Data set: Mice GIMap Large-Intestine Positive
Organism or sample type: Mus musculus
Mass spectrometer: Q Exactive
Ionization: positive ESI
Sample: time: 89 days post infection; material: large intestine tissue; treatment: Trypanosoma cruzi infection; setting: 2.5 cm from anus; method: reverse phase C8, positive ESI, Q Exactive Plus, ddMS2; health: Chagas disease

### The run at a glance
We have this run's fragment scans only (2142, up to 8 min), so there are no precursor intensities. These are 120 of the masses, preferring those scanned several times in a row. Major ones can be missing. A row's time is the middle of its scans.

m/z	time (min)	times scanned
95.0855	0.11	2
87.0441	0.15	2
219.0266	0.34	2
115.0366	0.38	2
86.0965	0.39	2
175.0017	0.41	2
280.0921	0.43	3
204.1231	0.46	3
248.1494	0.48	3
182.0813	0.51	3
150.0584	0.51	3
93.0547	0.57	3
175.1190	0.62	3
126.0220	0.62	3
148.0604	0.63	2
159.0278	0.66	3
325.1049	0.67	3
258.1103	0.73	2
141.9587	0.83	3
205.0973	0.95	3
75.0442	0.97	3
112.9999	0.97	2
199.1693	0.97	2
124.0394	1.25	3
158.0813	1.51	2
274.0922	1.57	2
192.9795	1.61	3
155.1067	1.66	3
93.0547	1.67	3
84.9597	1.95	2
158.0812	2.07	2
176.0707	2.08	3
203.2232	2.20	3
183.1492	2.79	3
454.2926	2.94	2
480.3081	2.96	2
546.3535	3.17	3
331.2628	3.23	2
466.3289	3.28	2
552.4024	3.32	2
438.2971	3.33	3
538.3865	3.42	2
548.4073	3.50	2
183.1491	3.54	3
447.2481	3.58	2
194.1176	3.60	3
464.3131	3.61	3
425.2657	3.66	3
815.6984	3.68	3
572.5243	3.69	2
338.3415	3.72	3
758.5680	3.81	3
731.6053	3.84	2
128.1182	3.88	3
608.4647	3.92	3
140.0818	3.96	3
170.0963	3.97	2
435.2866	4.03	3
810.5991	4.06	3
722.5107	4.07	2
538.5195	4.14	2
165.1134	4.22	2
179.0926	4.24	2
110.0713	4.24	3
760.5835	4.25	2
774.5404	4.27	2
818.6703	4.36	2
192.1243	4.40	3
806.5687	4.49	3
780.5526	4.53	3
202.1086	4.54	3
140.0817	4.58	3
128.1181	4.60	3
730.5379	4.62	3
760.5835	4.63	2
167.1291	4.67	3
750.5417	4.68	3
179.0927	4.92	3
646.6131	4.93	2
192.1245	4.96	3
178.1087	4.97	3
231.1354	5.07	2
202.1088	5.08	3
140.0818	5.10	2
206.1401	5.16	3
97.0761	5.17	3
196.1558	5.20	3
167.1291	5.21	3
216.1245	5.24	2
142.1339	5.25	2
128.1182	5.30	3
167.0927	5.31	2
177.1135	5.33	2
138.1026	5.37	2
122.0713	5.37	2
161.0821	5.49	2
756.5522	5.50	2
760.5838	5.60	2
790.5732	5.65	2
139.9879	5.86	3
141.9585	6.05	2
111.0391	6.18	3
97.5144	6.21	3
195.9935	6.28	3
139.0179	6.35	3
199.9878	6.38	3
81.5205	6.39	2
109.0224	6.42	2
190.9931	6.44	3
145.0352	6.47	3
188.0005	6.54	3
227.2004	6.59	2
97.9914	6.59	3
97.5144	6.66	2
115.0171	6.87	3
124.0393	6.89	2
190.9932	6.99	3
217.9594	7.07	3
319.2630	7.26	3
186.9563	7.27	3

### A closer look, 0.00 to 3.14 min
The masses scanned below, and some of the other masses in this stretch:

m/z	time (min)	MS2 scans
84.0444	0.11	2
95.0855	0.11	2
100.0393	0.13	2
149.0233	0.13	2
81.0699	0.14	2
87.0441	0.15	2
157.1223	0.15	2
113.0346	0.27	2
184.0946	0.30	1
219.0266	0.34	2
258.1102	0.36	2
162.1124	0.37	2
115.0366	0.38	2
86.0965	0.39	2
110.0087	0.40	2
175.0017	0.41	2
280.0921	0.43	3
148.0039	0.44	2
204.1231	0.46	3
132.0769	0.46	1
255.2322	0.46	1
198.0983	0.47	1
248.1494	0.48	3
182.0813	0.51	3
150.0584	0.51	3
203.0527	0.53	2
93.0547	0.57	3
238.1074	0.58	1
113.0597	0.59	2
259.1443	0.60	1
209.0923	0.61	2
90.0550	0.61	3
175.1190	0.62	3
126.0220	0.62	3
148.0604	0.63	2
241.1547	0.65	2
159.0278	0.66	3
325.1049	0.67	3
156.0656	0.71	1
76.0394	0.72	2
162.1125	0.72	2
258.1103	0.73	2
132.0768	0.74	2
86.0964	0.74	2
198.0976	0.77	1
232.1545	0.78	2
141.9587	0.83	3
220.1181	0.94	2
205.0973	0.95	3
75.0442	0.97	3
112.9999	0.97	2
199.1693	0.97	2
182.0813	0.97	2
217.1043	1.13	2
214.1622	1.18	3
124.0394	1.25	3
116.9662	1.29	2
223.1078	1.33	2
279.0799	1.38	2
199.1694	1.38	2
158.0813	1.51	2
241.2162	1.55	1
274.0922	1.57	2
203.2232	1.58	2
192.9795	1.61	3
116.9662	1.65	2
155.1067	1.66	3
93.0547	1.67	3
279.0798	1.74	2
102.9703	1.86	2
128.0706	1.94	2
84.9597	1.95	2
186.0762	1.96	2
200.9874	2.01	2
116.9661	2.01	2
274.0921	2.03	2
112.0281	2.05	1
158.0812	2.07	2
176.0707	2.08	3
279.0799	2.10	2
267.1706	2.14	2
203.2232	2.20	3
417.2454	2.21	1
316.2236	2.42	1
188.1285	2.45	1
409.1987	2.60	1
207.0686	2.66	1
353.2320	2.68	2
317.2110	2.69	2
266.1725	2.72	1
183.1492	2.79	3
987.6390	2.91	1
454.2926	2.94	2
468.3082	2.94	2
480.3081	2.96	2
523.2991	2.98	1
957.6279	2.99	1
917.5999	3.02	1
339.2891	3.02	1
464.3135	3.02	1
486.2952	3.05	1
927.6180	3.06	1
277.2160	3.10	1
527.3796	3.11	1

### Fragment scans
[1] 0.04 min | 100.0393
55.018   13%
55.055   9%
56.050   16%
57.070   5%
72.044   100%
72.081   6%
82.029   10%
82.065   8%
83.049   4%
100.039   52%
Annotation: Tentatively Succinimide, O=C1CCC(=O)N1 (C4H5NO2, [M+H]+). Confidence 0.56.
Peak assignments: 55.018: C3H3O+ (loss of CH3NO) | 56.050: C3H6N+ (loss of CO2) | 72.044: C3H6NO+ (loss of CO) | 82.029: C4H4NO+ (loss of H2O) | 100.039: C4H6NO2+ (precursor)
Structure candidates for C4H5NO2 [M+H]+, most likely first: Succinimide, O=C1CCC(=O)N1 0.56 | 5-iminooxolan-2-one, N=C1CCC(=O)O1 0.12 | not listed 0.32

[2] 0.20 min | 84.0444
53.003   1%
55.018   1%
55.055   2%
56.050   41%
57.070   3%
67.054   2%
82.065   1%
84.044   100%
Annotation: Ion C4H6NO+, likely [M+H]+ of C4H5NO; structure open. Confidence 0.80.
Peak assignments: 56.050: C3H6N+ (loss of CO) | 84.044: C4H6NO+ (precursor)

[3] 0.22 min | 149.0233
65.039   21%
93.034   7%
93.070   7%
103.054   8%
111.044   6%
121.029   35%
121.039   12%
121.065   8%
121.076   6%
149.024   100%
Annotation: Composition C8H5O3+; not identified further.

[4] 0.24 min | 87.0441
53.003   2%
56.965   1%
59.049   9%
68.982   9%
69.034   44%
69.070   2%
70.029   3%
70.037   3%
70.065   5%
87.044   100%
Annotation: Losses from the precursor: H2O to 69.034, CO to 59.049. Low-mass fragments fit 69.034 C4H5O+, 59.049 C3H7O+.

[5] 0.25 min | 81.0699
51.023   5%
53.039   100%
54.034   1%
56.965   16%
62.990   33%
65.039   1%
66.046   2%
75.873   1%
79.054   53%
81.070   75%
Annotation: Composition C6H9+; not identified further.

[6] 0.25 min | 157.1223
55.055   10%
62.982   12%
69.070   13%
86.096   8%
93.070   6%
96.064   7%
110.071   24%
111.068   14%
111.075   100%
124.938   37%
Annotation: Composition C9H17O2+; not identified further. This scan alone may not settle the call. Much of the strong signal is not assigned to this ion.

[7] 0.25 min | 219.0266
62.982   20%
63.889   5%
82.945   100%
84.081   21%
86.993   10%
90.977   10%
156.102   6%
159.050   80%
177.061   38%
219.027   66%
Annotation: Unknown.

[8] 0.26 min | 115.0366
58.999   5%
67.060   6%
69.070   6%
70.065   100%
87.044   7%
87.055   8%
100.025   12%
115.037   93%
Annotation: No annotation.

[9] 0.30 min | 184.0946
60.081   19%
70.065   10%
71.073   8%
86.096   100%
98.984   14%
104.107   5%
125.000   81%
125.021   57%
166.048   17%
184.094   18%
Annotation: Ion C7H15NNaO3+, likely [M+Na]+ of C7H15NO3; structure open. Another ion of the same compound would help confirm this. Confidence 0.75.
Peak assignments: 60.081: C3H10N+ | 70.065: C4H8N+ | 86.096: C5H12N+ (loss of C2H3NaO3) | 104.107: C5H14NO+ (loss of C2HNaO2) | 125.021: C4H6NaO3+ (loss of C3H9N) | 184.094: C7H15NNaO3+ (precursor)

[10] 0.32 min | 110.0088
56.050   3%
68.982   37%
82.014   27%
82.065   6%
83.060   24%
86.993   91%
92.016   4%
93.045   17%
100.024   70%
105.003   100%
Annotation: Reads as magnesium adduct ion (MgC3H4NO2+). Confidence 0.80.

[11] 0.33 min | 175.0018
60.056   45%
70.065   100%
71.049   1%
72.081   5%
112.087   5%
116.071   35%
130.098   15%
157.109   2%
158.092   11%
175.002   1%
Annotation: Unassigned.

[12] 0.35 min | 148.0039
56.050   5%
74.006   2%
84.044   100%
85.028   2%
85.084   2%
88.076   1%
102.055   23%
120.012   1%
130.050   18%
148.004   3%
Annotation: Composition C2H7NNaO3S+; not identified further. Another ion of the same compound would help confirm this. Much of the strong signal is not assigned to this ion.

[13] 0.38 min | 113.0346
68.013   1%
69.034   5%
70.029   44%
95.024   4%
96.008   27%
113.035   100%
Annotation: [M+H]+ of C4H4N2O2, probably Uracil, O=c1cc[nH]c(=O)[nH]1. Confidence 0.80. Class: Diazines.
Peak assignments: 70.029: C3H4NO+ (loss of HNCO) | 95.024: C4H3N2O+ (loss of H2O) | 96.008: C4H2NO2+ (loss of NH3) | 113.035: C4H5N2O2+ (precursor)
Structure candidates for C4H4N2O2 [M+H]+, most likely first: Uracil, O=c1cc[nH]c(=O)[nH]1 0.80 | not listed 0.20

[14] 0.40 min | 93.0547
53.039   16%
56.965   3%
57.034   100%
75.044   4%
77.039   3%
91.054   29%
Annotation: Tentatively Glycerol, OCC(O)CO (C3H8O3, [M+H]+). Confidence 0.57.
Peak assignments: 57.034: C3H5O+ (loss of 2 H2O)
Structure candidates for C3H8O3 [M+H]+, most likely first: Glycerol, OCC(O)CO 0.57 | not listed 0.43

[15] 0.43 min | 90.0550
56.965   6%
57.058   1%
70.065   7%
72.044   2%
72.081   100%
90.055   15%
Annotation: Composition C3H8NO2+; not identified further. Possibly formed in the source. Much of the strong signal is not assigned to this ion.

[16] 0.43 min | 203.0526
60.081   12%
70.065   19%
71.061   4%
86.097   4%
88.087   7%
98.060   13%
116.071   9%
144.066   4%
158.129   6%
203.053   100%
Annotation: Low-mass fragments fit 98.060 C5H8NO+, 71.061 C3H7N2+.

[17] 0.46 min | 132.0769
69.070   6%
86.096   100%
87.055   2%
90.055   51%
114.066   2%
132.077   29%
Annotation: Composition C4H10N3O2+; not identified further. Much of the strong signal is not assigned to this ion.

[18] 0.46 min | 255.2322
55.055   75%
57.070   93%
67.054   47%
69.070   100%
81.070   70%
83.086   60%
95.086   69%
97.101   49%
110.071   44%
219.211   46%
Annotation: Losses from the precursor: 2 H2O to 219.211. Low-mass fragments fit 97.101 C7H13+, 95.086 C7H11+, 83.086 C6H11+, 81.070 C6H9+, 69.070 C5H9+, 67.054 C5H7+, 57.070 C4H9+, 55.055 C4H7+.

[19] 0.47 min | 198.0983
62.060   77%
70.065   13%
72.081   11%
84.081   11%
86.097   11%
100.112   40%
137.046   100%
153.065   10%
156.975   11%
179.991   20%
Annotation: Low-mass fragments fit 137.046 C5H5N4O+, 72.081 C4H10N+, 70.065 C4H8N+, 62.060 C2H8NO+.

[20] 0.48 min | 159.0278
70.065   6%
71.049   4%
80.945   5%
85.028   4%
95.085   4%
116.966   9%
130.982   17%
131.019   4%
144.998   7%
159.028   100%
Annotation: Losses from the precursor: C2H2O3 to 85.028. Low-mass fragments fit 85.028 C4H5O2+, 71.049 C4H7O+.

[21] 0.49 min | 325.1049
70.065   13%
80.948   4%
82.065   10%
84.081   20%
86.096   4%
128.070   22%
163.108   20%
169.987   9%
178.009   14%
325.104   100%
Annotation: Low-mass fragments fit 163.108 C6H15N2O3+, 128.070 C6H10NO2+, 86.096 C5H12N+, 84.081 C5H10N+, 82.065 C5H8N+, 70.065 C4H8N+.

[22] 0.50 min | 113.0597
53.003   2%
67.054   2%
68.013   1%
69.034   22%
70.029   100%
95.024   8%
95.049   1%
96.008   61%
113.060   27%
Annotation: Ion formula probably C6H9O2+. Possibly formed in the source.

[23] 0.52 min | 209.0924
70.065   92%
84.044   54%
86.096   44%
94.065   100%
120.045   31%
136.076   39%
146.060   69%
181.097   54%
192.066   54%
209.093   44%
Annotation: [M+H]+ of C10H12N2O3, probably Kynurenine, Nc1ccccc1C(=O)CC(N)C(=O)O. Confidence 0.83.
Peak assignments: 70.065: C4H8N+ | 84.044: C4H6NO+ | 94.065: C6H8N+ from *c1ccccc1N | 120.045: C7H6NO+ from *C(=O)c1ccccc1N | 136.076: C8H10NO+ from *CC(=O)c1ccccc1N | 146.060: C9H8NO+ (loss of CH5NO2) | 181.097: C9H13N2O2+ (loss of CO) | 192.066: C10H10NO3+ (loss of NH3) | 209.093: C10H13N2O3+ (precursor)
Structure candidates for C10H12N2O3 [M+H]+, most likely first: Kynurenine, Nc1ccccc1C(=O)CC(N)C(=O)O 0.83 | not listed 0.17

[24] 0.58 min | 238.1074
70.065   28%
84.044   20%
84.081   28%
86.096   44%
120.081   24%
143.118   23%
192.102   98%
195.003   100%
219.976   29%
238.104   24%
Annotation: Composition C12H16NO4+; not identified further. Confidence 0.95.
Peak assignments: 70.065: C4H8N+ | 84.044: C4H6NO+ | 84.081: C5H10N+ | 86.096: C5H12N+ | 120.081: C8H10N+ | 192.102: C11H14NO2+ (loss of CH2O2)

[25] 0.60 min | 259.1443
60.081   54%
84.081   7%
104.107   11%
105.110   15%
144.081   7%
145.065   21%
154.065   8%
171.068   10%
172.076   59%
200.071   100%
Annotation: Ion formula probably C15H19N2O2+. Confidence 0.88.
Peak assignments: 60.081: C3H10N+ | 84.081: C5H10N+ | 104.107: C5H14NO+ | 144.081: C10H10N+ | 145.065: C10H9O+ | 154.065: C11H8N+ | 171.068: C11H9NO+• | 172.076: C11H10NO+ (loss of C4H9NO) | 200.071: C12H10NO2+ (loss of C3H9N)

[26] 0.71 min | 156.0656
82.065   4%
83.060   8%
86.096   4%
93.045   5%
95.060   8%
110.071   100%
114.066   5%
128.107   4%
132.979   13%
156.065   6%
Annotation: Composition C7H10NO3+; not identified further. Another ion of the same compound would help confirm this.

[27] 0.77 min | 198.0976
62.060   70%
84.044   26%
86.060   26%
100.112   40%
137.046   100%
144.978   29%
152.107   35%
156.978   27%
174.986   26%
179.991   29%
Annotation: Low-mass fragments fit 137.046 C5H5N4O+, 62.060 C2H8NO+.

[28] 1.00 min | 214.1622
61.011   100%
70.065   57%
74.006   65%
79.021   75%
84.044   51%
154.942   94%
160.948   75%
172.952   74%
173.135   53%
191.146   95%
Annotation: Ion formula probably C12H24NS+. The call may need more than this one scan. Much of the strong signal is not assigned to this ion.

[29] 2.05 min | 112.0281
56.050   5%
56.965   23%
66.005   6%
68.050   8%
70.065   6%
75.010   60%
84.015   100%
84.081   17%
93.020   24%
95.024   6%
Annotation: Low-mass fragments fit 95.024 C4H3N2O+.

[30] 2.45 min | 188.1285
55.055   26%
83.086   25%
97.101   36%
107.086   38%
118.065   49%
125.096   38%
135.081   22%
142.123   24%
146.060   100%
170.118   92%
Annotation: Ion C9H18NO3+, likely [M+H]+ of C9H17NO3; structure open. Confidence 0.88.
Peak assignments: 55.055: C4H7+ | 83.086: C6H11+ | 97.101: C7H13+ (loss of C2H5NO3) | 107.086: C8H11+ | 118.065: C8H8N+ | 125.096: C8H13O+ (loss of CH5NO2) | 135.081: C9H11O+ (loss of 2 H2O + NH3) | 142.123: C8H16NO+ (loss of CH2O2) | 170.118: C9H16NO2+ (loss of H2O)

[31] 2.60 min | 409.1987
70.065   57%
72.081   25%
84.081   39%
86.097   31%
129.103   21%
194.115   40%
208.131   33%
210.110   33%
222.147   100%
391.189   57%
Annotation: Losses from the precursor: H2O to 391.189. Low-mass fragments fit 129.103 C6H13N2O+, 86.097 C5H12N+, 84.081 C5H10N+, 72.081 C4H10N+, 70.065 C4H8N+.

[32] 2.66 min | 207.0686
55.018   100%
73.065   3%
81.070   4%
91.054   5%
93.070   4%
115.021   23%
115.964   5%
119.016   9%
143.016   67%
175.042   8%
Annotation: [M+H]+ of C8H14O4S, probably methyl 3-(3-methoxy-3-oxopropyl)sulfanylpropanoate, COC(=O)CCSCCC(=O)OC. Confidence 0.72.
Peak assignments: 55.018: C3H3O+ | 91.054: C7H7+ | 93.070: C7H9+ | 115.021: C5H7OS+ (loss of C3H8O3) | 119.016: C4H7O2S+ from *SCCC(=O)OC | 143.016: C6H7O2S+ | 175.042: C7H11O3S+ (loss of CH4O)
Structure candidates for C8H14O4S [M+H]+, most likely first: methyl 3-(3-methoxy-3-oxopropyl)sulfanylpropanoate, COC(=O)CCSCCC(=O)OC 0.72 | not listed 0.28

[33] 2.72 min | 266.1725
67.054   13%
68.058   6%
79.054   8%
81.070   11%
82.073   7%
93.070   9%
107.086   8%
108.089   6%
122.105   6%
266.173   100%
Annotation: Ion formula probably C13H25NNaO3+. Another ion of the same compound would help confirm this. Confidence 0.87.
Peak assignments: 67.054: C5H7+ | 79.054: C6H7+ | 81.070: C6H9+ | 93.070: C7H9+ | 107.086: C8H11+ | 266.173: C13H25NNaO3+ (precursor)

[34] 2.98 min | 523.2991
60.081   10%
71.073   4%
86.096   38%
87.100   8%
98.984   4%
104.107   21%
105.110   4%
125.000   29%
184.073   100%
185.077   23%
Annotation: Tentative formulas, best first: C25H44N2NaO8+ 0.50. If right, neutral C25H44N2O8, [M+Na]+. Under C25H44N2NaO8+: fragment formulas: 104.107 C5H14NO+, 86.096 C5H12N+, 60.081 C3H10N+.

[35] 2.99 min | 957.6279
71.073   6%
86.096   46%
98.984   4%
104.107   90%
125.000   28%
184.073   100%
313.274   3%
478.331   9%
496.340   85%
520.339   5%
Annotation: Low-mass fragments fit 104.107 C5H14NO+, 86.096 C5H12N+.

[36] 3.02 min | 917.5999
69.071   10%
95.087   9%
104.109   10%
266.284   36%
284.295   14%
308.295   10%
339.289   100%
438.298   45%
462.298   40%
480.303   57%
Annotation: Ion formula probably C44H91N2O13P2+. Another ion of the same compound would help confirm this. Confidence 0.50.
Peak assignments: 266.284: C18H36N+ | 284.295: C18H38NO+ | 308.295: C20H38NO+ | 339.289: C21H39O3+ | 438.298: C21H45NO6P+ | 462.298: C23H45NO6P+

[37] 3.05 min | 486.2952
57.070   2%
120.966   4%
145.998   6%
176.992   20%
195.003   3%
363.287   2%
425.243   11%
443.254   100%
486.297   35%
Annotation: [M+Na]+ of LPE O-18:2, C23H46NO6P. Confidence 0.90.
Peak assignments: 145.998: C2H6NNaO3P+ | 176.992: C3H7NaO5P+ | 425.243: C21H39NaO5P+ (loss of C2H7NO) | 443.254: C21H41NaO6P+ (loss of C2H5N) | 486.297: C23H46NNaO6P+ (precursor)

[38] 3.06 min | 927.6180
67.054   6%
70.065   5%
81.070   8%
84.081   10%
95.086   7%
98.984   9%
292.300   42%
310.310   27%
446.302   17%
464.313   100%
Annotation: Comes out with scan 37, and together they fit one molecule, C23H46NO6P, as [M+Na]+ there and [2M+H]+ here. That would make the ion C46H93N2O12P2+.
Peak assignments: 67.054: C5H7+ | 70.065: C4H8N+ | 81.070: C6H9+ | 84.081: C5H10N+ | 95.086: C7H11+ | 98.984: H4O4P+ | 292.300: C20H38N+ | 310.310: C20H40NO+ | 446.302: C23H45NO5P+ | 464.313: C23H47NO6P+

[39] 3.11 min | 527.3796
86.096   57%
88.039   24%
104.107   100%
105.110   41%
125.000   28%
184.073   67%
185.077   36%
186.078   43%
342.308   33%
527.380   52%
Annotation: Low-mass fragments fit 104.107 C5H14NO+, 88.039 C3H6NO2+, 86.096 C5H12N+.

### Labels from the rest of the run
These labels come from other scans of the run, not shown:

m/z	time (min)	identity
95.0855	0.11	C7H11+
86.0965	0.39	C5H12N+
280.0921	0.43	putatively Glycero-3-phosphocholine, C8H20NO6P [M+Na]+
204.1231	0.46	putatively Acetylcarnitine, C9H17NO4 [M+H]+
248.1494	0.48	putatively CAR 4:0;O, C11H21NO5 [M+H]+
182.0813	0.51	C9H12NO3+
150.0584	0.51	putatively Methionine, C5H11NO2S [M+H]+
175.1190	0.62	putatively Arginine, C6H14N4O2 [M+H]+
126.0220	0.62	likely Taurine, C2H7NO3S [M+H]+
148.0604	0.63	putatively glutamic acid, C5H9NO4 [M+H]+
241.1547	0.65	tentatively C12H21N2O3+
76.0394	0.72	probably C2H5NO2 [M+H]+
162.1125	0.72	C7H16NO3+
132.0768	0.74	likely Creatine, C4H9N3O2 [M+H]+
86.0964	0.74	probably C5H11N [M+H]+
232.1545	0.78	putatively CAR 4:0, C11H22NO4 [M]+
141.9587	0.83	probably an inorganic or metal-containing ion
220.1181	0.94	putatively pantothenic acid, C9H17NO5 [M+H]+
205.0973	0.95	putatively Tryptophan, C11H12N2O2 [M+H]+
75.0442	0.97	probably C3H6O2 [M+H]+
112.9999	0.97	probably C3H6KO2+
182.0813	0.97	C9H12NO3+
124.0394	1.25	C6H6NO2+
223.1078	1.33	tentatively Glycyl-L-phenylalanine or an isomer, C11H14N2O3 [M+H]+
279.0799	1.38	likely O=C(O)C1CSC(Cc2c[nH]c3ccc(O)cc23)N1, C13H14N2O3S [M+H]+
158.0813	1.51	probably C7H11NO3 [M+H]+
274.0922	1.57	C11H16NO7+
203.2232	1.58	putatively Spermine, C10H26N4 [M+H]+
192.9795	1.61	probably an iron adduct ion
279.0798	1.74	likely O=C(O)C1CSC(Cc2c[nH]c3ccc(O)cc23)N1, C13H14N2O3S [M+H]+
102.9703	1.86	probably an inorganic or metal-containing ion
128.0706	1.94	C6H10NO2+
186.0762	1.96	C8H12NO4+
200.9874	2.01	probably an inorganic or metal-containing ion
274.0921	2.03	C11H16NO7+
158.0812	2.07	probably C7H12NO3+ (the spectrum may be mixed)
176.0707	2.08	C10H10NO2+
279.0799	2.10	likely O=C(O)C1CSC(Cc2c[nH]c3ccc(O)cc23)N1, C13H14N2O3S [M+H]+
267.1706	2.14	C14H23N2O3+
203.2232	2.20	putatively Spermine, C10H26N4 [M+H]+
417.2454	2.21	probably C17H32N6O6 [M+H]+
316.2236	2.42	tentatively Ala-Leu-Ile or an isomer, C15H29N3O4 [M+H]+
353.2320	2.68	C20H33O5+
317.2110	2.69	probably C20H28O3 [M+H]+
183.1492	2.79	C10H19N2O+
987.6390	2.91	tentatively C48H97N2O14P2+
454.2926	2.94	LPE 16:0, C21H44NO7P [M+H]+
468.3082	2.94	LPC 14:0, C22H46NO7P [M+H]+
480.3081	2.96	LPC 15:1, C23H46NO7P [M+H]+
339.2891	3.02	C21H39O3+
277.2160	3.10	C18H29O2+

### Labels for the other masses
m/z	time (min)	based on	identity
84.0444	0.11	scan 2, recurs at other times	probably C4H5NO [M+H]+ (perhaps background, or a peak's tail)
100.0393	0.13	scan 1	tentatively Succinimide, C4H5NO2 [M+H]+
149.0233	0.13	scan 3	probably C8H5O3+
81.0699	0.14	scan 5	probably C6H9+
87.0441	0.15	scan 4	not assigned
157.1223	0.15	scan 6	probably C9H17O2+ (the spectrum may be mixed)
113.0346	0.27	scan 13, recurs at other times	likely Uracil, C4H4N2O2 [M+H]+ (perhaps background, or a peak's tail)
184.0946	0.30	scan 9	probably C7H15NO3 [M+Na]+
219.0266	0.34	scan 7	not assigned
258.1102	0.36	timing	probably [M+H]+ of the molecule that gives 280.0921 (putatively Glycero-3-phosphocholine)
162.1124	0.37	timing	probably [M+H]+ of the molecule that gives 184.0946 (C7H15NO3)
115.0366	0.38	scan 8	not assigned
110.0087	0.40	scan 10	probably a magnesium adduct ion
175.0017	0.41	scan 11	not assigned
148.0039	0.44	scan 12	probably C2H7NNaO3S+ (the spectrum may be mixed)
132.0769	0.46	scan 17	probably C4H10N3O2+ (the spectrum may be mixed)
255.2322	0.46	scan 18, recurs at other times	not assigned (perhaps background, or a peak's tail)
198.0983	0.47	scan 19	not assigned
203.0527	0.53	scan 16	not assigned
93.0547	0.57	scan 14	tentatively Glycerol, C3H8O3 [M+H]+
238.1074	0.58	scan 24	C12H16NO4+
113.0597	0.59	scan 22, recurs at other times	tentatively C6H9O2+ (perhaps background, or a peak's tail)
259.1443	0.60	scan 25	tentatively C15H19N2O2+
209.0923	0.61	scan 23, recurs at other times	likely Kynurenine, C10H12N2O3 [M+H]+ (perhaps background, or a peak's tail)
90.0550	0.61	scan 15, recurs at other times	probably C3H8NO2+ (the spectrum may be mixed) (perhaps background, or a peak's tail)
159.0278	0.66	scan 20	not assigned
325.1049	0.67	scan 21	not assigned
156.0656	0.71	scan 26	probably C7H10NO3+
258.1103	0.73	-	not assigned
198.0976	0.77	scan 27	not assigned
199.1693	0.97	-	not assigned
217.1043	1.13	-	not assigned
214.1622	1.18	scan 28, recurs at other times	tentatively C12H24NS+ (the spectrum may be mixed) (perhaps background, or a peak's tail)
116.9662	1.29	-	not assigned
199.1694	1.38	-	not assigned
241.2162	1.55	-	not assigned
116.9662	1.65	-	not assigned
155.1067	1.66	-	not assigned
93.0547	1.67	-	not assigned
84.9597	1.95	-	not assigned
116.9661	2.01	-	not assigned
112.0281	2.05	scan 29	not assigned
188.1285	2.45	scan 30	probably C9H17NO3 [M+H]+
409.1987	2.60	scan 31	not assigned
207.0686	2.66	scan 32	likely methyl 3-(3-methoxy-3-oxopropyl)sulfanylpropanoate, C8H14O4S [M+H]+
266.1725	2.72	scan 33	tentatively C13H25NNaO3+
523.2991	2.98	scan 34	not assigned
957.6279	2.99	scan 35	not assigned
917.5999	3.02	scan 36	tentatively C44H91N2O13P2+
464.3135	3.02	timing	probably [M+H]+ of the molecule that gives 486.2952 (LPE O-18:2)
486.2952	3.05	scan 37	LPE O-18:2, C23H46NO6P [M+Na]+
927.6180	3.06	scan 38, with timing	probably [2M+H]+ of the molecule that gives 486.2952 (LPE O-18:2)
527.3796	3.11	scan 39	not assigned

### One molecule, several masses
- At 0.30 min, 2 masses probably come from one molecule, C7H15NO3: 184.0946 [M+Na]+ and 162.1124 [M+H]+.
- At 0.43 min, 2 masses probably come from one molecule, putatively Glycero-3-phosphocholine (C8H20NO6P): 280.0921 [M+Na]+ and 258.1102 [M+H]+.
- At 3.05 min, 3 masses probably come from one molecule, LPE O-18:2 (C23H46NO6P): 486.2952 [M+Na]+, 464.3135 [M+H]+ and 927.6180 [2M+H]+.